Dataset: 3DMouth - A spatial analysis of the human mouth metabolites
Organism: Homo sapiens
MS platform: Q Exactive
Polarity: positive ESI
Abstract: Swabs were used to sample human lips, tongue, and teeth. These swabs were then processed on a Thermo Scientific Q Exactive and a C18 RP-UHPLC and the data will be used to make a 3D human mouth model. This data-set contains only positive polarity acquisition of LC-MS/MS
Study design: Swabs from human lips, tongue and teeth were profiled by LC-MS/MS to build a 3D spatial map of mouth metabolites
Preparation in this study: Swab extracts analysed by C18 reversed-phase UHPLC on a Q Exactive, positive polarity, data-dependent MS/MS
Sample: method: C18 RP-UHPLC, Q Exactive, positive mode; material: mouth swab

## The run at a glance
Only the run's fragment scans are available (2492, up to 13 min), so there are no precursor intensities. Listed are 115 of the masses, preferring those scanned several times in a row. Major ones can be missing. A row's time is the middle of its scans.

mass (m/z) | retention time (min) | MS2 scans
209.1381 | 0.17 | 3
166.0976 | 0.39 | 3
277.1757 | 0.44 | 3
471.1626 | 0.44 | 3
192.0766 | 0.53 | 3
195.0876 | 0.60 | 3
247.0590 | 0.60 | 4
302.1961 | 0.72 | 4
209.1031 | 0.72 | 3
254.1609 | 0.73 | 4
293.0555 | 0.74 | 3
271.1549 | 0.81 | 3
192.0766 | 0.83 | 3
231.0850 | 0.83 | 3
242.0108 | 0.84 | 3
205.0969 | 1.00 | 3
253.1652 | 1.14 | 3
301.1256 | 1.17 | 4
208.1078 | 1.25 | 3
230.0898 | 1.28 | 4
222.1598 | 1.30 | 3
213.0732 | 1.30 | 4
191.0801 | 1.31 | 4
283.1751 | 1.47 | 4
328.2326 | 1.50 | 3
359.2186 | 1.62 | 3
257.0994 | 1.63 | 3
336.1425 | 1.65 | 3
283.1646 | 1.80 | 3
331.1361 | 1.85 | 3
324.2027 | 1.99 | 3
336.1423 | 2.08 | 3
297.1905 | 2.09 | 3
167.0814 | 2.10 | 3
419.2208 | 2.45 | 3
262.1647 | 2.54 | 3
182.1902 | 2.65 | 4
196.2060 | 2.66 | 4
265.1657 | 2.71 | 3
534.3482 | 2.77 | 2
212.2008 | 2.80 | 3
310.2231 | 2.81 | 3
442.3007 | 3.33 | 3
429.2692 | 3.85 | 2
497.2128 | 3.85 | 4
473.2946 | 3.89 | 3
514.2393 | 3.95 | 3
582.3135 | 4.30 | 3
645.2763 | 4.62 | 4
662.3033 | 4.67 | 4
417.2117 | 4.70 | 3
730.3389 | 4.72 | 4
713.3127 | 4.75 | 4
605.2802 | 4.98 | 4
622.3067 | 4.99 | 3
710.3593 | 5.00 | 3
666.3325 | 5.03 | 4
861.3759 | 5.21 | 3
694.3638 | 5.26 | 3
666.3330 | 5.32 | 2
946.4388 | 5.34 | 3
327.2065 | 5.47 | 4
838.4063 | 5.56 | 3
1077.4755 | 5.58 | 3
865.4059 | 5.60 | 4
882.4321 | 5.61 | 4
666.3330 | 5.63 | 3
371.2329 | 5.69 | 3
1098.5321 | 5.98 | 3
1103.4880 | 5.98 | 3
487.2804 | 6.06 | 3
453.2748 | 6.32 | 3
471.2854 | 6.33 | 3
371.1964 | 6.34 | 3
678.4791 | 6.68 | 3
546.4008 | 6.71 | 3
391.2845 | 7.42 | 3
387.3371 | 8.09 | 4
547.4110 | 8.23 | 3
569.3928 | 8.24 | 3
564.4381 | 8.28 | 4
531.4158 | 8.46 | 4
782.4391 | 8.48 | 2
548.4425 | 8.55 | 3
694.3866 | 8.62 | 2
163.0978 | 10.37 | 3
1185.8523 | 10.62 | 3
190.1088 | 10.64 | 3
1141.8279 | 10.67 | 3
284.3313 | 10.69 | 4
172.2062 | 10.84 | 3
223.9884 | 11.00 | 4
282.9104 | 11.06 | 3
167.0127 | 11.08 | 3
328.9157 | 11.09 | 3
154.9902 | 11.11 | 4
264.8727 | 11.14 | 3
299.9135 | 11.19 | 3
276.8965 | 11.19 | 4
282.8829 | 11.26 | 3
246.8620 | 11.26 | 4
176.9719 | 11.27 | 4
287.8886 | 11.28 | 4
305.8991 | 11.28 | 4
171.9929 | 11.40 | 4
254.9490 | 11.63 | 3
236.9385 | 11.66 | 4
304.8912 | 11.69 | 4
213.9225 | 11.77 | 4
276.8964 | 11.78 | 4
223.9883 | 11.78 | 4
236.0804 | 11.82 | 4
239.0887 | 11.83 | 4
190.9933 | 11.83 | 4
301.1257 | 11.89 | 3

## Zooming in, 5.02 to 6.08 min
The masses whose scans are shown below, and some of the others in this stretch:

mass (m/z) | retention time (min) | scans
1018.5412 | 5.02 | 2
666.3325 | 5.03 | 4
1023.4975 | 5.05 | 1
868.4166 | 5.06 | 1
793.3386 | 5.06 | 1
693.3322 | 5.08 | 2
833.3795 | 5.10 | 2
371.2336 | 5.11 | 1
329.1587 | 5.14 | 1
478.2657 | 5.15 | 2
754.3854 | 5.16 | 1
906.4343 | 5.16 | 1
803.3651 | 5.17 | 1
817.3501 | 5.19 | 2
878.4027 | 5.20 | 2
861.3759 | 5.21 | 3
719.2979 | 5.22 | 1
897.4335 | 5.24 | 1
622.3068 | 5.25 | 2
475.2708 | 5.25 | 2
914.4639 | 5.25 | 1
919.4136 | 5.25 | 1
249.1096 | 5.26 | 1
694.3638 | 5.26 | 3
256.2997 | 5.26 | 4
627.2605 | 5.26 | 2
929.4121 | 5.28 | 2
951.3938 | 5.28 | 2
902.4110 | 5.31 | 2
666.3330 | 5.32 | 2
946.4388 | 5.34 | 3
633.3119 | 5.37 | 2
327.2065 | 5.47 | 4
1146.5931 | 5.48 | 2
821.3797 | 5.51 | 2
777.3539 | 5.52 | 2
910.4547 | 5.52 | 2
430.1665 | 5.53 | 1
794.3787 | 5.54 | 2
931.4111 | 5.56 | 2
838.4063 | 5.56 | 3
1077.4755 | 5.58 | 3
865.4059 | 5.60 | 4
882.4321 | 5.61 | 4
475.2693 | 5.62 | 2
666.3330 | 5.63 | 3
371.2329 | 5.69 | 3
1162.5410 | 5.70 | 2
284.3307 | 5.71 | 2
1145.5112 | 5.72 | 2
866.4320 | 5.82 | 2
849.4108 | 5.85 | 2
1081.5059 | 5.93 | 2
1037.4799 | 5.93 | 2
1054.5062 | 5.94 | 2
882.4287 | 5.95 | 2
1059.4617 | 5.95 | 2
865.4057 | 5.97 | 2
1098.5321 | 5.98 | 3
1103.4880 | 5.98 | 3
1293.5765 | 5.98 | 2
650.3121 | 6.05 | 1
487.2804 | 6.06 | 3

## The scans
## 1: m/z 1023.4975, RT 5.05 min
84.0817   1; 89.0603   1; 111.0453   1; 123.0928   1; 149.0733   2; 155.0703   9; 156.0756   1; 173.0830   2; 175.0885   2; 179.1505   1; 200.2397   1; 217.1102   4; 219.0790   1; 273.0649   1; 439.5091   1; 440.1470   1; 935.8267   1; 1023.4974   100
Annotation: By mass alone: 123.0928 C7H11N2+, 89.0603 C4H9O2+, 84.0817 C5H10N+.

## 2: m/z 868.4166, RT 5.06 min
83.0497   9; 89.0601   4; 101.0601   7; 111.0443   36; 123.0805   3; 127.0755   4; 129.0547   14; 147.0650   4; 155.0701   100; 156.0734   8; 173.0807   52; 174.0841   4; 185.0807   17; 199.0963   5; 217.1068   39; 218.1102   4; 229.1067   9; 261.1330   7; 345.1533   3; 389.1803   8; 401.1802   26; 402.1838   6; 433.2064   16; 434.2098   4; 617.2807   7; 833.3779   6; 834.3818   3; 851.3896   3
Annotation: Tentative composition C39H66NO20+. (p = 0.85).
Peaks:
- m/z 617.2807 C29H45O14+
- m/z 433.2064 C20H33O10+
- m/z 401.1802 C19H29O9+
- m/z 389.1803 C18H29O9+
- m/z 261.1330 C12H21O6+
- m/z 229.1067 C11H17O5+
- m/z 217.1068 C10H17O5+
- m/z 199.0963 C10H15O4+
- m/z 185.0807 C9H13O4+
- m/z 129.0547 C6H9O3+
- m/z 111.0443 C6H7O2+
- m/z 101.0601 C5H9O2+
- m/z 89.0601 C4H9O2+
- m/z 83.0497 C5H7O+

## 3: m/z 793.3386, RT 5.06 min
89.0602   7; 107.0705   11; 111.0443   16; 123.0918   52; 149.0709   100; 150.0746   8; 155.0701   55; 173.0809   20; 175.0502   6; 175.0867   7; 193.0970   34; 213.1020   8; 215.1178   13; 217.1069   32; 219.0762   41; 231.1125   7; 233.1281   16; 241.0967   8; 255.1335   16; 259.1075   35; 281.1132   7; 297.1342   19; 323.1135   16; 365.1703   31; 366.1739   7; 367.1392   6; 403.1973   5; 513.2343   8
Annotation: By mass alone: 123.0918 C7H11N2+, 111.0443 C6H7O2+, 107.0705 C4H11O3+, 89.0602 C4H9O2+.

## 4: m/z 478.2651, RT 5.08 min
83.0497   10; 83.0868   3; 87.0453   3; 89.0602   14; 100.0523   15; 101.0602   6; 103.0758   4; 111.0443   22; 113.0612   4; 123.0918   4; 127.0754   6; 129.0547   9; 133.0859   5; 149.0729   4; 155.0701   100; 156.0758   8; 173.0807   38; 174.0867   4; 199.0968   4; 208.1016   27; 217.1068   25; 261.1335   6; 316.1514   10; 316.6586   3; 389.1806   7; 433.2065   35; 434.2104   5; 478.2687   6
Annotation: By mass alone: 101.0602 C5H9O2+, 89.0602 C4H9O2+, 83.0497 C5H7O+.

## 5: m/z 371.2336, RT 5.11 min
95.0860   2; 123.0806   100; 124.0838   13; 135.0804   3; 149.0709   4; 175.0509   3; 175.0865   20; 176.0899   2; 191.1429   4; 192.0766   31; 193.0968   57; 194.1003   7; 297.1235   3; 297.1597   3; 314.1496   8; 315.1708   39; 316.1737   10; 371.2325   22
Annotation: C22H31N2O3+; most likely C22H30N2O3 as [M+H]+. No structure assigned. (p = 0.89).
Peaks:
- m/z 371.2325 C22H31N2O3+ (precursor)
- m/z 315.1708 C18H23N2O3+ loss of C4H8
- m/z 193.0968 C10H13N2O2+
- m/z 175.0865 C10H11N2O+
- m/z 123.0806 C8H11O+

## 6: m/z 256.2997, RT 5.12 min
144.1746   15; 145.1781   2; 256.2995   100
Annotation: The ion is C17H38N+. (p = 1.00).
Peaks:
- m/z 256.2995 C17H38N+ (precursor)
- m/z 144.1746 C9H22N+

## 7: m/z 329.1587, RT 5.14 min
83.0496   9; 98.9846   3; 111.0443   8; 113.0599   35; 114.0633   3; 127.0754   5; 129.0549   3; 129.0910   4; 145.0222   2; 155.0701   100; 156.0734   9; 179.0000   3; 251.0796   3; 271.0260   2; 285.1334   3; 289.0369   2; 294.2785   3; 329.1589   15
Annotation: Candidate ion formulas, none certain: C16H25O7+ 0.56. If right, neutral C16H24O7, [M+H]+. If C16H25O7+: assigned product ions: 127.0754 C7H11O2+, 113.0599 C6H9O2+, 111.0443 C6H7O2+, 83.0496 C5H7O+.

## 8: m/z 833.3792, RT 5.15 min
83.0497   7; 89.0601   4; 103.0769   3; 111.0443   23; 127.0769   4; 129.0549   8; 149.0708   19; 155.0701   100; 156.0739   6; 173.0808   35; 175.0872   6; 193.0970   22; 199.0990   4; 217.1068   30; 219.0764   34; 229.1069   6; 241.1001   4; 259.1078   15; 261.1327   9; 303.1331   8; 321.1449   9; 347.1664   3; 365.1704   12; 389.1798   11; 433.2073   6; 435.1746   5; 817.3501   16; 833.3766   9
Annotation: By mass alone: 129.0549 C6H9O3+, 111.0443 C6H7O2+, 83.0497 C5H7O+.

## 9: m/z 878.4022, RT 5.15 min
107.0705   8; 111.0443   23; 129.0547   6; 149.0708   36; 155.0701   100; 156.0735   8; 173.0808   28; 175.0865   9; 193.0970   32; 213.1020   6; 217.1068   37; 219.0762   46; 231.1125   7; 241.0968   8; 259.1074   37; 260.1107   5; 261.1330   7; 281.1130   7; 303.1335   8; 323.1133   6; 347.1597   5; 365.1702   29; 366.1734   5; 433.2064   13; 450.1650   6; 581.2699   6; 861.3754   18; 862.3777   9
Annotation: Tentative composition C41H60N5O16+. (p = 0.58).
Peaks:
- m/z 862.3777 C40H56N5O16+ loss of CH4
- m/z 861.3754 C41H57N4O16+ loss of NH3
- m/z 281.1130 C13H17N2O5+
- m/z 219.0762 C11H11N2O3+
- m/z 217.1068 C10H17O5+
- m/z 213.1020 C13H13N2O+
- m/z 193.0970 C10H13N2O2+
- m/z 149.0708 C8H9N2O+
- m/z 129.0547 C6H9O3+
- m/z 111.0443 C6H7O2+
- m/z 107.0705 C4H11O3+

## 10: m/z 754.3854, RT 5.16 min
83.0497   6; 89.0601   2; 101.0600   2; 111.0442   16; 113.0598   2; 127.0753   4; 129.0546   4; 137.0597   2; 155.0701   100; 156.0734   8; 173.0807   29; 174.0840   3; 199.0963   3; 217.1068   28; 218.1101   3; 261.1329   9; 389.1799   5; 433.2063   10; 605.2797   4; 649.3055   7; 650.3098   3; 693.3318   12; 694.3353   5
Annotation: C34H60NO17+; most likely C34H56O17 as [M+NH4]+. No structure assigned. (p = 0.85).
Peaks:
- m/z 693.3318 C32H53O16+ loss of C2H7NO
- m/z 649.3055 C30H49O15+
- m/z 433.2063 C20H33O10+
- m/z 389.1799 C18H29O9+
- m/z 261.1329 C12H21O6+
- m/z 217.1068 C10H17O5+
- m/z 129.0546 C6H9O3+
- m/z 127.0753 C7H11O2+
- m/z 111.0442 C6H7O2+
- m/z 83.0497 C5H7O+

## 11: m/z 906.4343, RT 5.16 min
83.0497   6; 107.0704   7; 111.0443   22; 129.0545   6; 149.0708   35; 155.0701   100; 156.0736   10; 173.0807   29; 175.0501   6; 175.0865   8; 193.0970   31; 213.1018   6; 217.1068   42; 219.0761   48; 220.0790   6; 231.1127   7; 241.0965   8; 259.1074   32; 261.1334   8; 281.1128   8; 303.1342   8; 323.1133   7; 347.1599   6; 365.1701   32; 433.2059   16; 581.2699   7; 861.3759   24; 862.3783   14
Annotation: By mass alone: 107.0704 C4H11O3+, 83.0497 C5H7O+.

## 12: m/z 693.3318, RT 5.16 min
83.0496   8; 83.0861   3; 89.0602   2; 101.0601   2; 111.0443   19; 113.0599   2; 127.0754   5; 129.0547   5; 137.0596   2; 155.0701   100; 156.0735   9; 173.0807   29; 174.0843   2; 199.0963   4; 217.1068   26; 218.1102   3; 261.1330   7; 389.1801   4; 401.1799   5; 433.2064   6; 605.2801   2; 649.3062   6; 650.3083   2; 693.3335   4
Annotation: C32H53O16+; most likely C32H52O16 as [M+H]+. No structure assigned. (p = 0.77).
Peaks:
- m/z 693.3335 C32H53O16+ (precursor)
- m/z 649.3062 C30H49O15+ loss of C2H4O
- m/z 433.2064 C20H33O10+
- m/z 401.1799 C19H29O9+
- m/z 389.1801 C18H29O9+
- m/z 261.1330 C12H21O6+
- m/z 217.1068 C10H17O5+
- m/z 129.0547 C6H9O3+
- m/z 127.0754 C7H11O2+
- m/z 111.0443 C6H7O2+
- m/z 83.0496 C5H7O+

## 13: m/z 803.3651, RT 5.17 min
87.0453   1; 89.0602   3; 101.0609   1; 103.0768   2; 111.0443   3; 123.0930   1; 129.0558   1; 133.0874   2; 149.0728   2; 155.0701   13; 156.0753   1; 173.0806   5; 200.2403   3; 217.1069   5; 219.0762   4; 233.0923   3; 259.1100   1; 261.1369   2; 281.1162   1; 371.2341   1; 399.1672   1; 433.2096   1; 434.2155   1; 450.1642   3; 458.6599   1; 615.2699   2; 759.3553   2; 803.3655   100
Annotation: By mass alone: 129.0558 C6H9O3+, 111.0443 C6H7O2+, 89.0602 C4H9O2+. Often a marker: 89.0602 (polyethylene glycol unit); isomers are possible.

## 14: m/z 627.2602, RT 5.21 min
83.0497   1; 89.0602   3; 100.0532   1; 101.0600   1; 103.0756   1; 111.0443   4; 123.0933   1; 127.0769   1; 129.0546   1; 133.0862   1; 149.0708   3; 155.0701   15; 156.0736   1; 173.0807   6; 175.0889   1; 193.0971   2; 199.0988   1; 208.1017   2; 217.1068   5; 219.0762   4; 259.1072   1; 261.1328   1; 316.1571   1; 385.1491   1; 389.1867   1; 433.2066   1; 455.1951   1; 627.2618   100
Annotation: Tentative composition C28H44NaO14+. This ion alone may not settle the call. (p = 0.56).
Peaks:
- m/z 627.2618 C28H44NaO14+ (precursor)
- m/z 217.1068 C10H17O5+
- m/z 129.0546 C6H9O3+
- m/z 111.0443 C6H7O2+
- m/z 103.0756 C5H11O2+
- m/z 101.0600 C5H9O2+
- m/z 89.0602 C4H9O2+
- m/z 83.0497 C5H7O+

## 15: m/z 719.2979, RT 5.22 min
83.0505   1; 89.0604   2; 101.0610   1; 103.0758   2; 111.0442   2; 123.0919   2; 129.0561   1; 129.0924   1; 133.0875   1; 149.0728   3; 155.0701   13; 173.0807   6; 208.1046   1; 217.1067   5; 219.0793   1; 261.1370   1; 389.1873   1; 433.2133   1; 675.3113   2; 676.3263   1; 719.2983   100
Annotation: Losses from the precursor: CO2 to 675.3113. By mass alone: 123.0919 C7H11N2+, 103.0758 C5H11O2+, 89.0604 C4H9O2+.

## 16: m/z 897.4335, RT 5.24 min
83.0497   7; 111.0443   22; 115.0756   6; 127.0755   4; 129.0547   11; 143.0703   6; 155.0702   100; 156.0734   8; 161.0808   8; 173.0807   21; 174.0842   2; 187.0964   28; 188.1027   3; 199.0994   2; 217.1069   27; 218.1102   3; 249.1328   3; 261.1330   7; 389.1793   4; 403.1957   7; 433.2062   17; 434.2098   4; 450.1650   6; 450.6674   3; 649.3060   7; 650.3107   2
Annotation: Tentative composition C41H69O21+. This ion alone may not settle the call. (p = 0.88).
Peaks:
- m/z 649.3060 C30H49O15+
- m/z 433.2062 C20H33O10+
- m/z 403.1957 C19H31O9+
- m/z 261.1330 C12H21O6+
- m/z 217.1069 C10H17O5+
- m/z 187.0964 C9H15O4+
- m/z 161.0808 C7H13O4+
- m/z 143.0703 C7H11O3+
- m/z 129.0547 C6H9O3+
- m/z 115.0756 C6H11O2+
- m/z 111.0443 C6H7O2+
- m/z 83.0497 C5H7O+

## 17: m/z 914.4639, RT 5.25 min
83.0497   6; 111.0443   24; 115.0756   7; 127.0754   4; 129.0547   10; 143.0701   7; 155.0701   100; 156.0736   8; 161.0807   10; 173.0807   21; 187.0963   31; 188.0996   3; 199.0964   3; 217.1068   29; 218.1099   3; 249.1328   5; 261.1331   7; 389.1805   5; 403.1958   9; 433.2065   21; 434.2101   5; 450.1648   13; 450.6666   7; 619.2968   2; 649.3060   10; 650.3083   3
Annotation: C41H72NO21+; most likely C41H68O21 as [M+NH4]+. No structure assigned. (p = 0.90).
Peaks:
- m/z 649.3060 C30H49O15+
- m/z 450.1648 C33H22O2+•
- m/z 433.2065 C20H33O10+
- m/z 403.1958 C19H31O9+
- m/z 389.1805 C18H29O9+
- m/z 261.1331 C12H21O6+
- m/z 249.1328 C11H21O6+
- m/z 217.1068 C10H17O5+
- m/z 187.0963 C9H15O4+
- m/z 161.0807 C7H13O4+
- m/z 143.0701 C7H11O3+
- m/z 129.0547 C6H9O3+
- m/z 115.0756 C6H11O2+
- m/z 111.0443 C6H7O2+
- m/z 83.0497 C5H7O+

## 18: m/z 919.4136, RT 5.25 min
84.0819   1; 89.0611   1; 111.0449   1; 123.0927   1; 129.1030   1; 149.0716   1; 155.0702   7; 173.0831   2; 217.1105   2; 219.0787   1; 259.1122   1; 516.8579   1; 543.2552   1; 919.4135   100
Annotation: C41H68NaO21+; most likely C41H68O21 as [M+Na]+. No structure assigned. This ion alone may not settle the call. (p = 0.84).
Peaks:
- m/z 919.4135 C41H68NaO21+ (precursor)
- m/z 543.2552 C28H40NaO9+
- m/z 259.1122 C19H15O+
- m/z 219.0787 C14H12NaO+
- m/z 111.0449 C6H7O2+

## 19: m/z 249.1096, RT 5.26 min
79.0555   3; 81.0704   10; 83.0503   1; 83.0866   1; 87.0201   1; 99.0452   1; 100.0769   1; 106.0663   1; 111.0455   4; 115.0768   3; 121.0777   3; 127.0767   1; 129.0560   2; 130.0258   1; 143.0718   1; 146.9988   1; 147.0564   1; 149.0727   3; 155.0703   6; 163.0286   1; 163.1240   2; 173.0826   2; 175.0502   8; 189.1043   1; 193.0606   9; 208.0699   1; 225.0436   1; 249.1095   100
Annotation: Tentative composition C12H18NaO4+. A better scan would help confirm this.

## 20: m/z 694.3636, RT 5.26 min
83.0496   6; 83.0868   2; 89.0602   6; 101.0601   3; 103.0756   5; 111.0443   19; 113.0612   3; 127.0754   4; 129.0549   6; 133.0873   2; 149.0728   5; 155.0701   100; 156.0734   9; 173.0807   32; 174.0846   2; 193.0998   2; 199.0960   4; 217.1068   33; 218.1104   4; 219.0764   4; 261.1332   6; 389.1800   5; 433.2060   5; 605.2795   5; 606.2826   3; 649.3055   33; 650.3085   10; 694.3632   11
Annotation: Losses from the precursor: C2H7N to 649.3055. By mass alone: 89.0602 C4H9O2+, 83.0496 C5H7O+.

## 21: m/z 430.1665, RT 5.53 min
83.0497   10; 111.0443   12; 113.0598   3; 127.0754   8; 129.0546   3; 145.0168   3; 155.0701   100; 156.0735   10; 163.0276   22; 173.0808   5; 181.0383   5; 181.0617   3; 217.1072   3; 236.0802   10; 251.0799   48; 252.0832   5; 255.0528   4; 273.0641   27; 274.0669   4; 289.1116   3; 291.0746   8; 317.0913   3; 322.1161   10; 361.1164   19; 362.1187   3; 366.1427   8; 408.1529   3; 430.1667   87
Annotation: By mass alone: 111.0443 C6H7O2+, 83.0497 C5H7O+.

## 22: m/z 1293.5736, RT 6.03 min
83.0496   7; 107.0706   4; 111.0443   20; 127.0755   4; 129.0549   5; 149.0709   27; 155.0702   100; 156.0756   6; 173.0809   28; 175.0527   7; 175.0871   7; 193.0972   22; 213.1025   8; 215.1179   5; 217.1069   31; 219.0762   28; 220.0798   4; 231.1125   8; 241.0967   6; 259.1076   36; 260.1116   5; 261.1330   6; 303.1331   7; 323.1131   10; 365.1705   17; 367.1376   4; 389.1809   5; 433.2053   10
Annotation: By mass alone: 111.0443 C6H7O2+, 83.0496 C5H7O+.

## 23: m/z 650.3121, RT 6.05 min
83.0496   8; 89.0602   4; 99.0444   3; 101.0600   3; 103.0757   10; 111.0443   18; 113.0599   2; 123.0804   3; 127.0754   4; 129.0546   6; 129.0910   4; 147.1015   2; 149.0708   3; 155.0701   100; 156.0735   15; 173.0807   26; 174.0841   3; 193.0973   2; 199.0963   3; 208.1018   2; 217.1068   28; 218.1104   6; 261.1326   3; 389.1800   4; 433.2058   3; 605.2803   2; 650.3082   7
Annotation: By mass alone: 103.0757 C5H11O2+, 83.0496 C5H7O+.

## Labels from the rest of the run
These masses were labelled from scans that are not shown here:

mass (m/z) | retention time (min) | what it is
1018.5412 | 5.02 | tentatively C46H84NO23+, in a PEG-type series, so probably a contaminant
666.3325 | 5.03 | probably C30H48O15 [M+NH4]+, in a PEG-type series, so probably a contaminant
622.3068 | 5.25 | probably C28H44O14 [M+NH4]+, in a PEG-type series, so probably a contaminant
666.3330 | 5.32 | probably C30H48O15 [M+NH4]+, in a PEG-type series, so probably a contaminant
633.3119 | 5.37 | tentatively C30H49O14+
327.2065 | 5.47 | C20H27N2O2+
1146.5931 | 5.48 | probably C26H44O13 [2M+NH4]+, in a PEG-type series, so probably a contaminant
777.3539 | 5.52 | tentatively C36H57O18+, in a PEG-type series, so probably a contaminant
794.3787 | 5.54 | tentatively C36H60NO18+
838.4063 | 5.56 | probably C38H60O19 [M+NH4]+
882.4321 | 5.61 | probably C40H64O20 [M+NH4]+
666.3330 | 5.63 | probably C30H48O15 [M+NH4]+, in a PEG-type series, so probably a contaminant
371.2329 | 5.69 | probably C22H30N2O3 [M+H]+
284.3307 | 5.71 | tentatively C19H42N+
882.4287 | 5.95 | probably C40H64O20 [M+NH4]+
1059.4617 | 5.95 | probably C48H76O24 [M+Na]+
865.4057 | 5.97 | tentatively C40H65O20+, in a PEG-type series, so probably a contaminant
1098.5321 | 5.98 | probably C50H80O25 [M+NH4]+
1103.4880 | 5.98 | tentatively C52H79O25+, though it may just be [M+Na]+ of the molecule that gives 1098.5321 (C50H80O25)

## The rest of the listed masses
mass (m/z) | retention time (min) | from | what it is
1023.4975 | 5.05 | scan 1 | no label
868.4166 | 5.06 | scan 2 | tentatively C39H66NO20+
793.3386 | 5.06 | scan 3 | no label
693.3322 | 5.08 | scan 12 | probably C32H52O16 [M+H]+
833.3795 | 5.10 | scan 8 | no label
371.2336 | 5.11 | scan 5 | probably C22H30N2O3 [M+H]+
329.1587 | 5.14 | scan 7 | no label
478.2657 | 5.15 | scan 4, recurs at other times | no label (perhaps background, or a peak's tail)
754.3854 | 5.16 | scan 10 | probably C34H56O17 [M+NH4]+, in a PEG-type series, so probably a contaminant
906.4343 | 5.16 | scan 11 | no label
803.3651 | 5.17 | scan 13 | no label
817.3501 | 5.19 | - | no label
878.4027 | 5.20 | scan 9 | tentatively C41H60N5O16+
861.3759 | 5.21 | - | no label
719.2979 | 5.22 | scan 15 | no label
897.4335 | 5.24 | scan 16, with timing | probably [M+H]+ of the molecule that gives 919.4136 (C41H68O21)
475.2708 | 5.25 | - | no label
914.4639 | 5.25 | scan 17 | probably C41H68O21 [M+NH4]+
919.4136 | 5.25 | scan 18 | probably C41H68O21 [M+Na]+
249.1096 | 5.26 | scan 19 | tentatively C12H18NaO4+
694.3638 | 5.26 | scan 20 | no label
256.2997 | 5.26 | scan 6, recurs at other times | C17H38N+ (perhaps background, or a peak's tail)
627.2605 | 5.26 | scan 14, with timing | probably [M+Na]+ of the molecule that gives 622.3068 (C28H44O14), in a PEG-type series, so probably a contaminant
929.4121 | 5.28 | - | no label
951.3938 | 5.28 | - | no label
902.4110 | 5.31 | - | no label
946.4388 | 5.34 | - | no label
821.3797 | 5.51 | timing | probably [M+H]+ of the molecule that gives 838.4063 (C38H60O19)
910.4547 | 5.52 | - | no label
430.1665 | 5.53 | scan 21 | no label
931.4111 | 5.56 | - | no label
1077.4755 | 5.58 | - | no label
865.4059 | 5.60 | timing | probably [M+H]+ of the molecule that gives 882.4321 (C40H64O20)
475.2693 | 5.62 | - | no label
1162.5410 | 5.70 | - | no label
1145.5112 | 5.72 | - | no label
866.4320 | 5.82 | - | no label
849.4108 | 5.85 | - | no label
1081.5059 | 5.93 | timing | probably [M+H]+ of the molecule that gives 1098.5321 (C50H80O25)
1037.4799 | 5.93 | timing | probably [M+H]+ of the molecule that gives 1059.4617 (C48H76O24)
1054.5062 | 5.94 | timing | probably [M+NH4]+ of the molecule that gives 1059.4617 (C48H76O24)
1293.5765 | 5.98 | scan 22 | no label
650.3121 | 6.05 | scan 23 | no label
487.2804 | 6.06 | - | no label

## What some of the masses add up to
- At 5.25 min, 2 masses probably come from one molecule, C28H44O14, in a PEG-type series, so probably a contaminant: 622.3068 [M+NH4]+ and 627.2605 [M+Na]+.
- At 5.25 min, 2 masses probably come from one molecule, C41H68O21: 919.4136 [M+Na]+ and 897.4335 [M+H]+.
- At 5.56 min, 2 masses probably come from one molecule, C38H60O19: 838.4063 [M+NH4]+ and 821.3797 [M+H]+.
- At 5.61 min, 2 masses probably come from one molecule, C40H64O20: 882.4321 [M+NH4]+ and 865.4059 [M+H]+.
- At 5.95 min, 3 masses probably come from one molecule, C48H76O24: 1059.4617 [M+Na]+, 1037.4799 [M+H]+ and 1054.5062 [M+NH4]+.
- At 5.98 min, 2 masses probably come from one molecule, C50H80O25: 1098.5321 [M+NH4]+ and 1081.5059 [M+H]+.